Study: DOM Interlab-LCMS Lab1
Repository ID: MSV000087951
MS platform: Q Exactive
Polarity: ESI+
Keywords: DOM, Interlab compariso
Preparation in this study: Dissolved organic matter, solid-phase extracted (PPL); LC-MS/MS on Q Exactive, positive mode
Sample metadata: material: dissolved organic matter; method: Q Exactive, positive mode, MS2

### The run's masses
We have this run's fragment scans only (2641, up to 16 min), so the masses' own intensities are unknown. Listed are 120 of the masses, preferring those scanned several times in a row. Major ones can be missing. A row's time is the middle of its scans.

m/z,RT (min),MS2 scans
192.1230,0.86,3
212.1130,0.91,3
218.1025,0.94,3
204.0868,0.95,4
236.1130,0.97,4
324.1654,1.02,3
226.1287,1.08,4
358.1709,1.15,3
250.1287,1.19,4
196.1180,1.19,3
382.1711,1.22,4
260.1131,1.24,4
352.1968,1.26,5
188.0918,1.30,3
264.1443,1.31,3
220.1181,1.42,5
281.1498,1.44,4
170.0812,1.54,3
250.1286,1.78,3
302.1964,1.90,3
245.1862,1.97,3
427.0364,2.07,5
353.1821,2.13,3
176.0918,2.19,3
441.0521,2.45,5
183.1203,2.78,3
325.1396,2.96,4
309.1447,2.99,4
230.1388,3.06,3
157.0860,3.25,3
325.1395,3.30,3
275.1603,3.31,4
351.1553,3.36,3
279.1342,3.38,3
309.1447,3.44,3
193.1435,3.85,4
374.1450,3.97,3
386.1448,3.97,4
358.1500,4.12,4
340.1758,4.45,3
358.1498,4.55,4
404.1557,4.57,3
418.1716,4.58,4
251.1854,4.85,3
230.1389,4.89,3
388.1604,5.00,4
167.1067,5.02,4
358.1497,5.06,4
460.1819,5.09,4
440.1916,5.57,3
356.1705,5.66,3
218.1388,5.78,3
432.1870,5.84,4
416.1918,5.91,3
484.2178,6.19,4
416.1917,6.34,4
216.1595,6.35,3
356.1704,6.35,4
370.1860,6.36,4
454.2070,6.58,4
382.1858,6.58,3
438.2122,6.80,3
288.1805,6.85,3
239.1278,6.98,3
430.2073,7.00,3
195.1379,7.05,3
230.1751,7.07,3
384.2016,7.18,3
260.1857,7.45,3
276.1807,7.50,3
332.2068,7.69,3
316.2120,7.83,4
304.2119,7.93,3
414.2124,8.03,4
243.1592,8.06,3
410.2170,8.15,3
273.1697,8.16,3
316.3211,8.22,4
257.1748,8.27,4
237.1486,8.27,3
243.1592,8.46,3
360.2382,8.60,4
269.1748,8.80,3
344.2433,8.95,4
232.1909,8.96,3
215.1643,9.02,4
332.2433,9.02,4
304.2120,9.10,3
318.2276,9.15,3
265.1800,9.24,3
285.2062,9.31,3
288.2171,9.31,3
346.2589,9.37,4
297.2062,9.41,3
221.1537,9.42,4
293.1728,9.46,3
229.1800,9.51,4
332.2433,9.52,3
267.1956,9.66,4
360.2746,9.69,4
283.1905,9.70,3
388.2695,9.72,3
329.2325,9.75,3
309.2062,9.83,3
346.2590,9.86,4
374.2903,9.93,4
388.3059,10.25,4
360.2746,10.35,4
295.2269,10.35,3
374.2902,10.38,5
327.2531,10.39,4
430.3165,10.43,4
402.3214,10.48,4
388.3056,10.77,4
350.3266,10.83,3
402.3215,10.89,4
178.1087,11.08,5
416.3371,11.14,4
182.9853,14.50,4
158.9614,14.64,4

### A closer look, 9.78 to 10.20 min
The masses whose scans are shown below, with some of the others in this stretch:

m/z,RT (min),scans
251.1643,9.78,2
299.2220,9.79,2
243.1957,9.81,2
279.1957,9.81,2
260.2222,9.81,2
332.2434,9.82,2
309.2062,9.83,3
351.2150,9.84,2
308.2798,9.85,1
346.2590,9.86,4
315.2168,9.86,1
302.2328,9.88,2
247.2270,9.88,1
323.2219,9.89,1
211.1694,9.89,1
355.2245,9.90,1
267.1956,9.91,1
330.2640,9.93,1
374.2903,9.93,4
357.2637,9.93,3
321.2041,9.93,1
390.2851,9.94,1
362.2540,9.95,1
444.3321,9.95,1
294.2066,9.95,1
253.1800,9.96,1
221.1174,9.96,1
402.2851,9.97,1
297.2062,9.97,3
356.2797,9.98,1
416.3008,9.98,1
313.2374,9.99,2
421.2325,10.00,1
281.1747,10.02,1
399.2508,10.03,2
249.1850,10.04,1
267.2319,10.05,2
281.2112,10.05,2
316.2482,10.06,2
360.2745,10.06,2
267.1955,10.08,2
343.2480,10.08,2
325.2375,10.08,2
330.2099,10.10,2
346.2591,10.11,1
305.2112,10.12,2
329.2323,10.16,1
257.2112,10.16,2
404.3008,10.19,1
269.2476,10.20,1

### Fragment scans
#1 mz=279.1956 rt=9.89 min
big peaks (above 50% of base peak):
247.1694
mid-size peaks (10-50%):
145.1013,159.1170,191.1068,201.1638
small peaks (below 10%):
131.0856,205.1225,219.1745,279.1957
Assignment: The ion is C17H27O3+. Estimated probability 1.00.
Peaks: 145.1013 = C11H13+ loss of C6H14O3; 159.1170 = C12H15+ loss of C5H12O3; 191.1068 = C12H15O2+ loss of C5H12O; 201.1638 = C15H21+ loss of C2H6O3; 205.1225 = C13H17O2+ loss of C4H10O; 219.1745 = C15H23O+ loss of C2H4O2; 247.1694 = C16H23O2+ loss of CH4O; 279.1957 = C17H27O3+ precursor

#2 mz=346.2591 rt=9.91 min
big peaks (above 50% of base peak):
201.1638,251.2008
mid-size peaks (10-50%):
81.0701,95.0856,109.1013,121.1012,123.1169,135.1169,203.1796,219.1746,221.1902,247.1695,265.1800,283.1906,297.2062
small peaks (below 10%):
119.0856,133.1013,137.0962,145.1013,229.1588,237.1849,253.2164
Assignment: The ion is C18H36NO5+. Estimated probability 1.00.
Peaks: 81.0701 = C6H9+; 95.0856 = C7H11+; 109.1013 = C8H13+; 119.0856 = C9H11+; 121.1012 = C9H13+; 123.1169 = C9H15+; 133.1013 = C10H13+; 135.1169 = C10H15+; 137.0962 = C9H13O+; 145.1013 = C11H13+; 201.1638 = C15H21+; 203.1796 = C15H23+; 219.1746 = C15H23O+; 221.1902 = C15H25O+; 229.1588 = C16H21O+; 237.1849 = C15H25O2+; 247.1695 = C16H23O2+; 251.2008 = C16H27O2+; 253.2164 = C16H29O2+ loss of C2H7NO3; 265.1800 = C16H25O3+; 283.1906 = C16H27O4+; 297.2062 = C17H29O4+

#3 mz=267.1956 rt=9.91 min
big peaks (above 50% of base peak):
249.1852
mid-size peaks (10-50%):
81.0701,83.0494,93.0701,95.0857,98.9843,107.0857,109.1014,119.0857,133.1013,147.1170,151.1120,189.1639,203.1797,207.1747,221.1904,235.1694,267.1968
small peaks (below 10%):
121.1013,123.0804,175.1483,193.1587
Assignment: The ion is C16H27O3+. Estimated probability 1.00.
Peaks: 81.0701 = C6H9+ loss of C10H18O3; 83.0494 = C5H7O+ loss of C11H20O2; 93.0701 = C7H9+ loss of C9H18O3; 95.0857 = C7H11+ loss of C9H16O3; 107.0857 = C8H11+ loss of C8H16O3; 109.1014 = C8H13+ loss of C8H14O3; 119.0857 = C9H11+ loss of C7H16O3; 121.1013 = C9H13+ loss of C7H14O3; 123.0804 = C8H11O+ loss of C8H16O2; 133.1013 = C10H13+ loss of C6H14O3; 147.1170 = C11H15+ loss of C5H12O3; 151.1120 = C10H15O+ loss of C6H12O2; 175.1483 = C13H19+ loss of C3H8O3; 189.1639 = C14H21+ loss of C2H6O3; 193.1587 = C13H21O+ loss of C3H6O2; 203.1797 = C15H23+ loss of CH2O2 + H2O; 207.1747 = C14H23O+ loss of C2H4O2; 221.1904 = C15H25O+ loss of CH2O2; 235.1694 = C15H23O2+ loss of CH4O; 249.1852 = C16H25O2+ loss of H2O; 267.1968 = C16H27O3+ precursor

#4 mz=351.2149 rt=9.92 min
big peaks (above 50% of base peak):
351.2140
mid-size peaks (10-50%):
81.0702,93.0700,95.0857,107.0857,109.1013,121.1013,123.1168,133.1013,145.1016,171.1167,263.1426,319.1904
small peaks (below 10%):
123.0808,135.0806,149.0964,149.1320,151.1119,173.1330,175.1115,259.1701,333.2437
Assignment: The ion is C18H32NaO5+. Another ion of the same compound would help confirm this. Estimated probability 0.91.
Peaks: 81.0702 = C6H9+; 93.0700 = C7H9+; 95.0857 = C7H11+; 107.0857 = C8H11+; 109.1013 = C8H13+; 121.1013 = C9H13+; 123.0808 = C8H11O+; 123.1168 = C9H15+; 133.1013 = C10H13+; 135.0806 = C9H11O+; 145.1016 = C11H13+; 149.0964 = C10H13O+; 149.1320 = C11H17+; 151.1119 = C10H15O+; 171.1167 = C13H15+; 173.1330 = C13H17+; 175.1115 = C12H15O+; 259.1701 = C17H23O2+; 351.2140 = C18H32NaO5+ precursor

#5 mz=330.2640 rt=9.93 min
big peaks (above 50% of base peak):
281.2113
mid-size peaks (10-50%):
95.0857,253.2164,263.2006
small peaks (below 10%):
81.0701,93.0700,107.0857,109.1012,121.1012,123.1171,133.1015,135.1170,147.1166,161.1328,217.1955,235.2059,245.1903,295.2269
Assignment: C18H36NO4+; most likely C18H32O4 as [M+NH4]+. No structure assigned. Estimated probability 0.99.
Peaks: 81.0701 = C6H9+; 95.0857 = C7H11+; 107.0857 = C8H11+; 109.1012 = C8H13+; 121.1012 = C9H13+; 135.1170 = C10H15+; 217.1955 = C16H25+; 253.2164 = C16H29O2+ loss of C2H7NO2; 263.2006 = C17H27O2+; 281.2113 = C17H29O3+

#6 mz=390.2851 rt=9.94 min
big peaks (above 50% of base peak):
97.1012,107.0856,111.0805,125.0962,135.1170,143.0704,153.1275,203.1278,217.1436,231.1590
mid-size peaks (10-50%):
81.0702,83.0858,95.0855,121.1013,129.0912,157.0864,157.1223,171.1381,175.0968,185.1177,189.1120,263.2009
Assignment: C20H40NO6+; most likely C20H36O6 as [M+NH4]+. No structure assigned. Estimated probability 0.86.
Peaks: 81.0702 = C6H9+; 83.0858 = C6H11+; 95.0855 = C7H11+; 97.1012 = C7H13+; 107.0856 = C8H11+; 111.0805 = C7H11O+; 121.1013 = C9H13+; 125.0962 = C8H13O+; 129.0912 = C7H13O2+; 135.1170 = C10H15+; 143.0704 = C7H11O3+; 153.1275 = C10H17O+; 157.0864 = C8H13O3+; 157.1223 = C9H17O2+; 171.1381 = C10H19O2+; 175.0968 = C8H15O4+; 185.1177 = C10H17O3+; 189.1120 = C9H17O4+; 203.1278 = C10H19O4+ loss of C10H21NO2; 217.1436 = C11H21O4+ loss of C9H19NO2; 231.1590 = C12H23O4+ loss of C8H17NO2; 263.2009 = C17H27O2+

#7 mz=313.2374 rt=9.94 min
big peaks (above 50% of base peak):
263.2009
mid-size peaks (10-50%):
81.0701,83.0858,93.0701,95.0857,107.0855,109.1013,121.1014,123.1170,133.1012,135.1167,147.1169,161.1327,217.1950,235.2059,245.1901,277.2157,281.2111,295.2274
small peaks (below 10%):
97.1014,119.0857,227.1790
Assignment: Elutes with scan 5, and together they fit one molecule, C18H32O4, as [M+NH4]+ there and [M+H]+ here. That would make the ion C18H33O4+.
Peaks: 81.0701 = C6H9+; 83.0858 = C6H11+; 93.0701 = C7H9+; 95.0857 = C7H11+; 97.1014 = C7H13+; 107.0855 = C8H11+; 109.1013 = C8H13+; 119.0857 = C9H11+; 121.1014 = C9H13+ loss of C9H20O4; 123.1170 = C9H15+ loss of C9H18O4; 133.1012 = C10H13+; 135.1167 = C10H15+ loss of C8H18O4; 147.1169 = C11H15+; 161.1327 = C12H17+; 217.1950 = C16H25+; 227.1790 = C17H23+; 235.2059 = C16H27O+ loss of C2H6O3; 245.1901 = C17H25O+; 263.2009 = C17H27O2+; 277.2157 = C18H29O2+ loss of 2 H2O; 281.2111 = C17H29O3+ loss of CH4O; 295.2274 = C18H31O3+ loss of H2O

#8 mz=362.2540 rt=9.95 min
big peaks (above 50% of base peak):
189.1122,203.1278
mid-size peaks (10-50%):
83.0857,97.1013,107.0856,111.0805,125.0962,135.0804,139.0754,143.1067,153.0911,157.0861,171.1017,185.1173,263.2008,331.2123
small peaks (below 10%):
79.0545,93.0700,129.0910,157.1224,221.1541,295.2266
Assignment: The ion is C18H36NO6+. Estimated probability 0.99. Class: Fatty Acyls.
Peaks: 79.0545 = C6H7+; 83.0857 = C6H11+; 93.0700 = C7H9+; 97.1013 = C7H13+; 107.0856 = C8H11+; 111.0805 = C7H11O+; 125.0962 = C8H13O+; 129.0910 = C7H13O2+; 135.0804 = C9H11O+; 139.0754 = C8H11O2+; 143.1067 = C8H15O2+; 153.0911 = C9H13O2+; 157.0861 = C8H13O3+; 157.1224 = C9H17O2+; 171.1017 = C9H15O3+ loss of C9H21NO3; 185.1173 = C10H17O3+ loss of C8H19NO3; 189.1122 = C9H17O4+ loss of C9H19NO2; 203.1278 = C10H19O4+ loss of C8H17NO2; 263.2008 = C17H27O2+; 331.2123 = C17H31O6+ loss of CH5N

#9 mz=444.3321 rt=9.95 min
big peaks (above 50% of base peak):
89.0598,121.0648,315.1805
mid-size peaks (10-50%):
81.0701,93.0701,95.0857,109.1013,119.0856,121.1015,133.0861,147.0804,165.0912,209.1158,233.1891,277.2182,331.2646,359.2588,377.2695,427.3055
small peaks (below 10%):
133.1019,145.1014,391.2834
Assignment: The ion is C24H46NO6+. Estimated probability 1.00.
Peaks: 81.0701 = C6H9+; 93.0701 = C7H9+; 95.0857 = C7H11+; 109.1013 = C8H13+; 119.0856 = C9H11+; 121.0648 = C8H9O+; 121.1015 = C9H13+; 133.1019 = C10H13+; 145.1014 = C11H13+; 147.0804 = C10H11O+; 165.0912 = C10H13O2+; 315.1805 = C16H27O6+ loss of C8H19N; 359.2588 = C23H35O3+; 377.2695 = C23H37O4+; 391.2834 = C24H39O4+ loss of 2 H2O + NH3; 427.3055 = C24H43O6+ loss of NH3

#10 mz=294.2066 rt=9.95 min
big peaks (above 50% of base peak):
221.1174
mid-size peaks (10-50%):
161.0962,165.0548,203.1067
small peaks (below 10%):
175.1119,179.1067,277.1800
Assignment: The ion is C17H28NO3+. Estimated probability 1.00. Class: Benzene and substituted derivatives.
Peaks: 161.0962 = C11H13O+ loss of C6H15NO2; 165.0548 = C9H9O3+ loss of C8H19N; 175.1119 = C12H15O+ loss of C5H13NO2; 179.1067 = C11H15O2+ loss of C6H13NO; 221.1174 = C13H17O3+ loss of C4H11N

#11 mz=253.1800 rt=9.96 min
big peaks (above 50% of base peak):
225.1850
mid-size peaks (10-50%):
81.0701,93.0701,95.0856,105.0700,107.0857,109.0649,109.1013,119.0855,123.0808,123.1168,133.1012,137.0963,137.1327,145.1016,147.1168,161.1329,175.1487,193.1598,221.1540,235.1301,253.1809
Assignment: The ion is C15H25O3+. Estimated probability 1.00.
Peaks: 81.0701 = C6H9+ loss of C9H16O3; 93.0701 = C7H9+ loss of C8H16O3; 95.0856 = C7H11+ loss of C8H14O3; 105.0700 = C8H9+ loss of C7H16O3; 107.0857 = C8H11+ loss of C7H14O3; 109.0649 = C7H9O+ loss of C8H16O2; 109.1013 = C8H13+ loss of C7H12O3; 119.0855 = C9H11+ loss of C6H14O3; 123.0808 = C8H11O+ loss of C7H14O2; 123.1168 = C9H15+ loss of C6H10O3; 133.1012 = C10H13+ loss of C5H12O3; 137.0963 = C9H13O+ loss of C6H12O2; 137.1327 = C10H17+ loss of C5H8O3; 147.1168 = C11H15+ loss of C4H10O3; 161.1329 = C12H17+ loss of C3H8O3; 175.1487 = C13H19+ loss of C2H6O3; 193.1598 = C13H21O+ loss of C2H4O2; 221.1540 = C14H21O2+ loss of CH4O; 225.1850 = C14H25O2+ loss of CO; 253.1809 = C15H25O3+ precursor

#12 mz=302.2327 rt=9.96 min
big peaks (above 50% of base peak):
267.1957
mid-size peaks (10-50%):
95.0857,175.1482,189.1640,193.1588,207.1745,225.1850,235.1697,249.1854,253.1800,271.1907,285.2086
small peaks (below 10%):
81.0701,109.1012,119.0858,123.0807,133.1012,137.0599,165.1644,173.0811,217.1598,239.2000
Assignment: The ion is C16H32NO4+. Estimated probability 1.00.
Peaks: 81.0701 = C6H9+; 95.0857 = C7H11+; 109.1012 = C8H13+ loss of C8H19NO4; 119.0858 = C9H11+; 123.0807 = C8H11O+; 133.1012 = C10H13+; 137.0599 = C8H9O2+; 165.1644 = C12H21+ loss of C4H11NO4; 173.0811 = C8H13O4+ loss of C8H19N; 175.1482 = C13H19+; 189.1640 = C14H21+; 193.1588 = C13H21O+; 207.1745 = C14H23O+; 217.1598 = C15H21O+; 225.1850 = C14H25O2+ loss of C2H7NO2; 235.1697 = C15H23O2+; 239.2000 = C15H27O2+ loss of CH5NO2; 249.1854 = C16H25O2+ loss of 2 H2O + NH3; 253.1800 = C15H25O3+; 267.1957 = C16H27O3+ loss of H2O + NH3; 271.1907 = C15H27O4+ loss of CH5N

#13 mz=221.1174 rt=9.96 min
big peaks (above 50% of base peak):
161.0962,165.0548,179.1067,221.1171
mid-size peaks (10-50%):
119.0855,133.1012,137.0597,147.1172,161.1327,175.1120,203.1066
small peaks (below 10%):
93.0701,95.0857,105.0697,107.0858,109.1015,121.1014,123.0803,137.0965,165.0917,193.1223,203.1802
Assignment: The ion is C13H17O3+. Estimated probability 1.00.
Peaks: 93.0701 = C7H9+ loss of C6H8O3; 95.0857 = C7H11+ loss of C6H6O3; 105.0697 = C8H9+ loss of C5H8O3; 107.0858 = C8H11+ loss of C5H6O3; 109.1015 = C8H13+ loss of C5H4O3; 119.0855 = C9H11+ loss of C4H6O3; 121.1014 = C9H13+ loss of C4H4O3; 123.0803 = C8H11O+ loss of C5H6O2; 133.1012 = C10H13+ loss of C3H4O3; 137.0597 = C8H9O2+ loss of C5H8O; 137.0965 = C9H13O+ loss of C4H4O2; 147.1172 = C11H15+ loss of C2H2O3; 161.0962 = C11H13O+ loss of C2H4O2; 165.0548 = C9H9O3+ loss of C4H8; 165.0917 = C10H13O2+ loss of C3H4O; 175.1120 = C12H15O+ loss of CH2O2; 179.1067 = C11H15O2+ loss of C2H2O; 193.1223 = C12H17O2+ loss of CO; 203.1066 = C13H15O2+ loss of H2O; 221.1171 = C13H17O3+ precursor

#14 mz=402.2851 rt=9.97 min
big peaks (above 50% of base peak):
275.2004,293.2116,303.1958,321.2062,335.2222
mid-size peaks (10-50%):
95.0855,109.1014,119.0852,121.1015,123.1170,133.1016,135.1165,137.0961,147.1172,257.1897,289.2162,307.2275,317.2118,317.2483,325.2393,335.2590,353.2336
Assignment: C21H40NO6+; most likely C21H36O6 as [M+NH4]+. No structure assigned. Estimated probability 0.96.
Peaks: 95.0855 = C7H11+; 109.1014 = C8H13+; 119.0852 = C9H11+; 121.1015 = C9H13+; 123.1170 = C9H15+; 133.1016 = C10H13+; 135.1165 = C10H15+; 137.0961 = C9H13O+; 147.1172 = C11H15+; 257.1897 = C18H25O+; 275.2004 = C18H27O2+; 289.2162 = C19H29O2+; 293.2116 = C18H29O3+; 303.1958 = C19H27O3+; 307.2275 = C19H31O3+; 317.2118 = C20H29O3+; 321.2062 = C19H29O4+; 335.2222 = C20H31O4+; 353.2336 = C20H33O5+

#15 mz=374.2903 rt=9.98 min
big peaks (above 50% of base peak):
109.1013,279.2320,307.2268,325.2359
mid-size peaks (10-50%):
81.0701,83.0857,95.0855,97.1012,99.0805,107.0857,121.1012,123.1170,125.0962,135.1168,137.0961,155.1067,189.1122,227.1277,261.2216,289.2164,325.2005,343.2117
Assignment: C20H40NO5+; most likely C20H36O5 as [M+NH4]+. No structure assigned. Estimated probability 0.95.
Peaks: 81.0701 = C6H9+; 83.0857 = C6H11+; 95.0855 = C7H11+; 97.1012 = C7H13+; 99.0805 = C6H11O+; 107.0857 = C8H11+; 109.1013 = C8H13+; 121.1012 = C9H13+; 123.1170 = C9H15+; 125.0962 = C8H13O+; 135.1168 = C10H15+; 137.0961 = C9H13O+; 155.1067 = C9H15O2+; 189.1122 = C9H17O4+ loss of C11H23NO; 261.2216 = C18H29O+; 279.2320 = C18H31O2+; 289.2164 = C19H29O2+; 307.2268 = C19H31O3+

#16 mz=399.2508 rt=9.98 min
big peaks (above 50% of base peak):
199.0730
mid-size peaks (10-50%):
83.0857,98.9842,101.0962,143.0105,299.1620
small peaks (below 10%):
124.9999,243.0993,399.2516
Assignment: Putatively Tri(butoxyethyl)phosphate (C18H39O7P, [M+H]+): CCCCOCCOP(=O)(OCCOCCCC)OCCOCCCC. Class: Organic acids and derivatives > Organic phosphoric acids and derivatives.
Peaks: 83.0857 = C6H11+; 98.9842 = H4O4P+; 101.0962 = C6H13O+ from *CCOCCCC; 124.9999 = C2H6O4P+; 143.0105 = C2H8O5P+; 199.0730 = C6H16O5P+; 243.0993 = C8H20O6P+ loss of C10H20O; 299.1620 = C12H28O6P+ from *OP(=O)(OCCOCCCC)OCCOCCCC; 399.2516 = C18H40O7P+ precursor

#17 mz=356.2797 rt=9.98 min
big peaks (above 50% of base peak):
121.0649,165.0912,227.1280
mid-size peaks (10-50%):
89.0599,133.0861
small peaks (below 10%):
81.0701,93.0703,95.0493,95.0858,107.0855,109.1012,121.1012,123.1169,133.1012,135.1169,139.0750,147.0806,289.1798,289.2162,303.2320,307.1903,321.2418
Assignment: C20H38NO4+; most likely C20H34O4 as [M+NH4]+. No structure assigned. Estimated probability 0.93. Class: Benzene and substituted derivatives.
Chance of each structure for C20H34O4 [M+NH4]+: CC(C)(C)CC(C)(C)c1ccc(OCCOCCOCCO)cc1: 49%; something else: 51%
Peaks: 81.0701 = C6H9+; 93.0703 = C7H9+; 95.0493 = C6H7O+; 95.0858 = C7H11+; 107.0855 = C8H11+; 109.1012 = C8H13+; 121.0649 = C8H9O+; 121.1012 = C9H13+; 123.1169 = C9H15+; 133.1012 = C10H13+; 135.1169 = C10H15+; 139.0750 = C8H11O2+; 147.0806 = C10H11O+; 165.0912 = C10H13O2+; 227.1280 = C12H19O4+ loss of C8H19N; 289.2162 = C19H29O2+; 303.2320 = C20H31O2+ loss of 2 H2O + NH3; 321.2418 = C20H33O3+ loss of H2O + NH3

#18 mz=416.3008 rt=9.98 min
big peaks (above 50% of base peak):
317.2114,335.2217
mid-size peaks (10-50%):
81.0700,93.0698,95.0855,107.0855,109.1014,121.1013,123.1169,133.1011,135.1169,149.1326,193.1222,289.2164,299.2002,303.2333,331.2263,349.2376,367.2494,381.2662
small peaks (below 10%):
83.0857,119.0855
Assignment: C22H42NO6+; most likely C22H38O6 as [M+NH4]+. No structure assigned. Estimated probability 0.98.
Peaks: 81.0700 = C6H9+; 83.0857 = C6H11+; 93.0698 = C7H9+; 95.0855 = C7H11+; 107.0855 = C8H11+; 109.1014 = C8H13+; 119.0855 = C9H11+; 121.1013 = C9H13+; 123.1169 = C9H15+; 133.1011 = C10H13+; 135.1169 = C10H15+; 149.1326 = C11H17+; 193.1222 = C12H17O2+; 289.2164 = C19H29O2+; 299.2002 = C20H27O2+; 317.2114 = C20H29O3+; 331.2263 = C21H31O3+; 335.2217 = C20H31O4+; 349.2376 = C21H33O4+; 367.2494 = C21H35O5+

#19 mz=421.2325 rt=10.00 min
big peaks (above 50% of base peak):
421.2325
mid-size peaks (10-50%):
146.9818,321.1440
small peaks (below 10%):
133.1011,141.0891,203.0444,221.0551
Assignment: Comes out with scan 16, and the two masses fit one molecule, C18H39O7P, as [M+H]+ there and [M+Na]+ here. That would make the ion C18H39NaO7P+.
Chance of each structure for C18H39O7P [M+Na]+: Tri(butoxyethyl)phosphate, CCCCOCCOP(=O)(OCCOCCCC)OCCOCCCC: 17%; something else: 83%
Peaks: 141.0891 = C6H14NaO2+; 146.9818 = C2H5NaO4P+; 203.0444 = C6H13NaO4P+; 221.0551 = C6H15NaO5P+; 321.1440 = C12H27NaO6P+ loss of C6H12O; 421.2325 = C18H39NaO7P+ precursor

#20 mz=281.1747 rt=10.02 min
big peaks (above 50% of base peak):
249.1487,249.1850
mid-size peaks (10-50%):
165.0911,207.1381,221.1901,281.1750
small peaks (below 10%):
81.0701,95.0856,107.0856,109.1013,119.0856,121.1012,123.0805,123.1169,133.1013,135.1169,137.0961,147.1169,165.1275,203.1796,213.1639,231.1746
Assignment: C16H25O4+; most likely C16H24O4 as [M+H]+. No structure assigned. Estimated probability 0.97.
Peaks: 81.0701 = C6H9+; 95.0856 = C7H11+ loss of C9H14O4; 109.1013 = C8H13+ loss of C8H12O4; 119.0856 = C9H11+ loss of C7H14O4; 121.1012 = C9H13+ loss of C7H12O4; 123.0805 = C8H11O+ loss of C8H14O3; 123.1169 = C9H15+ loss of C7H10O4; 133.1013 = C10H13+ loss of C6H12O4; 135.1169 = C10H15+ loss of C6H10O4; 137.0961 = C9H13O+ loss of C7H12O3; 147.1169 = C11H15+ loss of C5H10O4; 165.0911 = C10H13O2+ loss of C6H12O2; 165.1275 = C11H17O+ loss of C5H8O3; 203.1796 = C15H23+ loss of CH2O4; 207.1381 = C13H19O2+ loss of C3H6O2; 249.1487 = C15H21O3+ loss of CH4O; 281.1750 = C16H25O4+ precursor

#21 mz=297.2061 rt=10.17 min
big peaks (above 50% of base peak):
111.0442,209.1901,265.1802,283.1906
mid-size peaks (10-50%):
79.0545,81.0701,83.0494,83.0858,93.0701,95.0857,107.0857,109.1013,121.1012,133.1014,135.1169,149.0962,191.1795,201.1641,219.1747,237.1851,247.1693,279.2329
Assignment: The ion is C17H29O4+. Estimated probability 0.97.
Peaks: 79.0545 = C6H7+; 81.0701 = C6H9+; 83.0494 = C5H7O+; 83.0858 = C6H11+; 93.0701 = C7H9+; 95.0857 = C7H11+; 107.0857 = C8H11+ loss of C9H18O4; 109.1013 = C8H13+ loss of C9H16O4; 111.0442 = C6H7O2+ loss of C11H22O2; 121.1012 = C9H13+ loss of C8H16O4; 133.1014 = C10H13+ loss of C7H16O4; 135.1169 = C10H15+ loss of C7H14O4; 149.0962 = C10H13O+ loss of C7H16O3; 191.1795 = C14H23+ loss of C3H6O4; 201.1641 = C15H21+; 209.1901 = C14H25O+ loss of C3H4O3; 219.1747 = C15H23O+ loss of C2H6O3; 237.1851 = C15H25O2+ loss of C2H4O2; 247.1693 = C16H23O2+; 265.1802 = C16H25O3+ loss of CH4O; 283.1906 = C16H27O4+ loss of CH2

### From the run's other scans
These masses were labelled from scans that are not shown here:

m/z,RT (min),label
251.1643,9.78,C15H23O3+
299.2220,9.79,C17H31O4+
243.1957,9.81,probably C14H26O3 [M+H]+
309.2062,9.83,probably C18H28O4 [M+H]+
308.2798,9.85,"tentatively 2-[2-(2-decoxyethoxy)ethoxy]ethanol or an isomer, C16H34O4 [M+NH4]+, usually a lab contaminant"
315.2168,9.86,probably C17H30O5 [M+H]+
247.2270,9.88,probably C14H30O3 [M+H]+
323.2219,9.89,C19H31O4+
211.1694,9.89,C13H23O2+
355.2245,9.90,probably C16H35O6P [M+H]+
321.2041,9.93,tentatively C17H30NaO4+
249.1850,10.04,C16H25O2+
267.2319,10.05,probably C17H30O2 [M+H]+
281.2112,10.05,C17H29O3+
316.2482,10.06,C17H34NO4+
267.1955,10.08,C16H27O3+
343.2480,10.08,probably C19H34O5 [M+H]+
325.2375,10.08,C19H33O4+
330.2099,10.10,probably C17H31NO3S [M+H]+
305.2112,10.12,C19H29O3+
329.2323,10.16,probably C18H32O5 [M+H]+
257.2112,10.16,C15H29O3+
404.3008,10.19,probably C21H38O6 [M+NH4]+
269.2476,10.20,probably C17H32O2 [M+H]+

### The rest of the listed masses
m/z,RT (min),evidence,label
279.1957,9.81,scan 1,C17H27O3+
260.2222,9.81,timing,probably [M+NH4]+ of the molecule that gives 243.1957 (C14H26O3)
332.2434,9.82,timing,probably [M+NH4]+ of the molecule that gives 315.2168 (C17H30O5)
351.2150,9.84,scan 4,probably C18H32NaO5+
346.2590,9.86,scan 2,C18H36NO5+
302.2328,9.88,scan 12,C16H32NO4+
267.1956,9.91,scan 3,C16H27O3+
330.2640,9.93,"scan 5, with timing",probably [M+NH4]+ of the molecule that gives 313.2374 (C18H32O4)
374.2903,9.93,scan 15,probably C20H36O5 [M+NH4]+
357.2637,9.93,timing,probably [M+H]+ of the molecule that gives 374.2903 (C20H36O5)
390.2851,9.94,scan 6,probably C20H36O6 [M+NH4]+
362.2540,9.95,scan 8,C18H36NO6+
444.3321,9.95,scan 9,C24H46NO6+
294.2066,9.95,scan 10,C17H28NO3+
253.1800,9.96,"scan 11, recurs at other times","C15H25O3+ (perhaps background, or a peak's tail)"
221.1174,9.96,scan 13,C13H17O3+
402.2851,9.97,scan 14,probably C21H36O6 [M+NH4]+
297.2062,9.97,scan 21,C17H29O4+
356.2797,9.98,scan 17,probably C20H34O4 [M+NH4]+
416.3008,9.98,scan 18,probably C22H38O6 [M+NH4]+
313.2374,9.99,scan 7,probably C18H32O4 [M+H]+
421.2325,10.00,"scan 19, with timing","probably [M+Na]+ of the molecule that gives 399.2508 (putatively Tri(butoxyethyl)phosphate), usually a lab contaminant"
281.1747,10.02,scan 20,probably C16H24O4 [M+H]+
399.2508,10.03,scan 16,"putatively Tri(butoxyethyl)phosphate, C18H39O7P [M+H]+, usually a lab contaminant"
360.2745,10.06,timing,probably [M+NH4]+ of the molecule that gives 343.2480 (C19H34O5)
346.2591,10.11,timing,probably [M+NH4]+ of the molecule that gives 329.2323 (C18H32O5)

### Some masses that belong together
- At 9.81 min, 2 masses probably come from one molecule, C14H26O3: 243.1957 [M+H]+ and 260.2222 [M+NH4]+.
- At 9.86 min, 2 masses probably come from one molecule, C17H30O5: 315.2168 [M+H]+ and 332.2434 [M+NH4]+.
- At 9.93 min, 2 masses probably come from one molecule, C20H36O5: 374.2903 [M+NH4]+ and 357.2637 [M+H]+.
- At 9.99 min, 2 masses probably come from one molecule, C18H32O4: 313.2374 [M+H]+ and 330.2640 [M+NH4]+.
- At 10.03 min, 2 masses probably come from one molecule, putatively Tri(butoxyethyl)phosphate (C18H39O7P), usually a lab contaminant: 399.2508 [M+H]+ and 421.2325 [M+Na]+.
- At 10.08 min, 2 masses probably come from one molecule, C19H34O5: 343.2480 [M+H]+ and 360.2745 [M+NH4]+.
- At 10.16 min, 2 masses probably come from one molecule, C18H32O5: 329.2323 [M+H]+ and 346.2591 [M+NH4]+.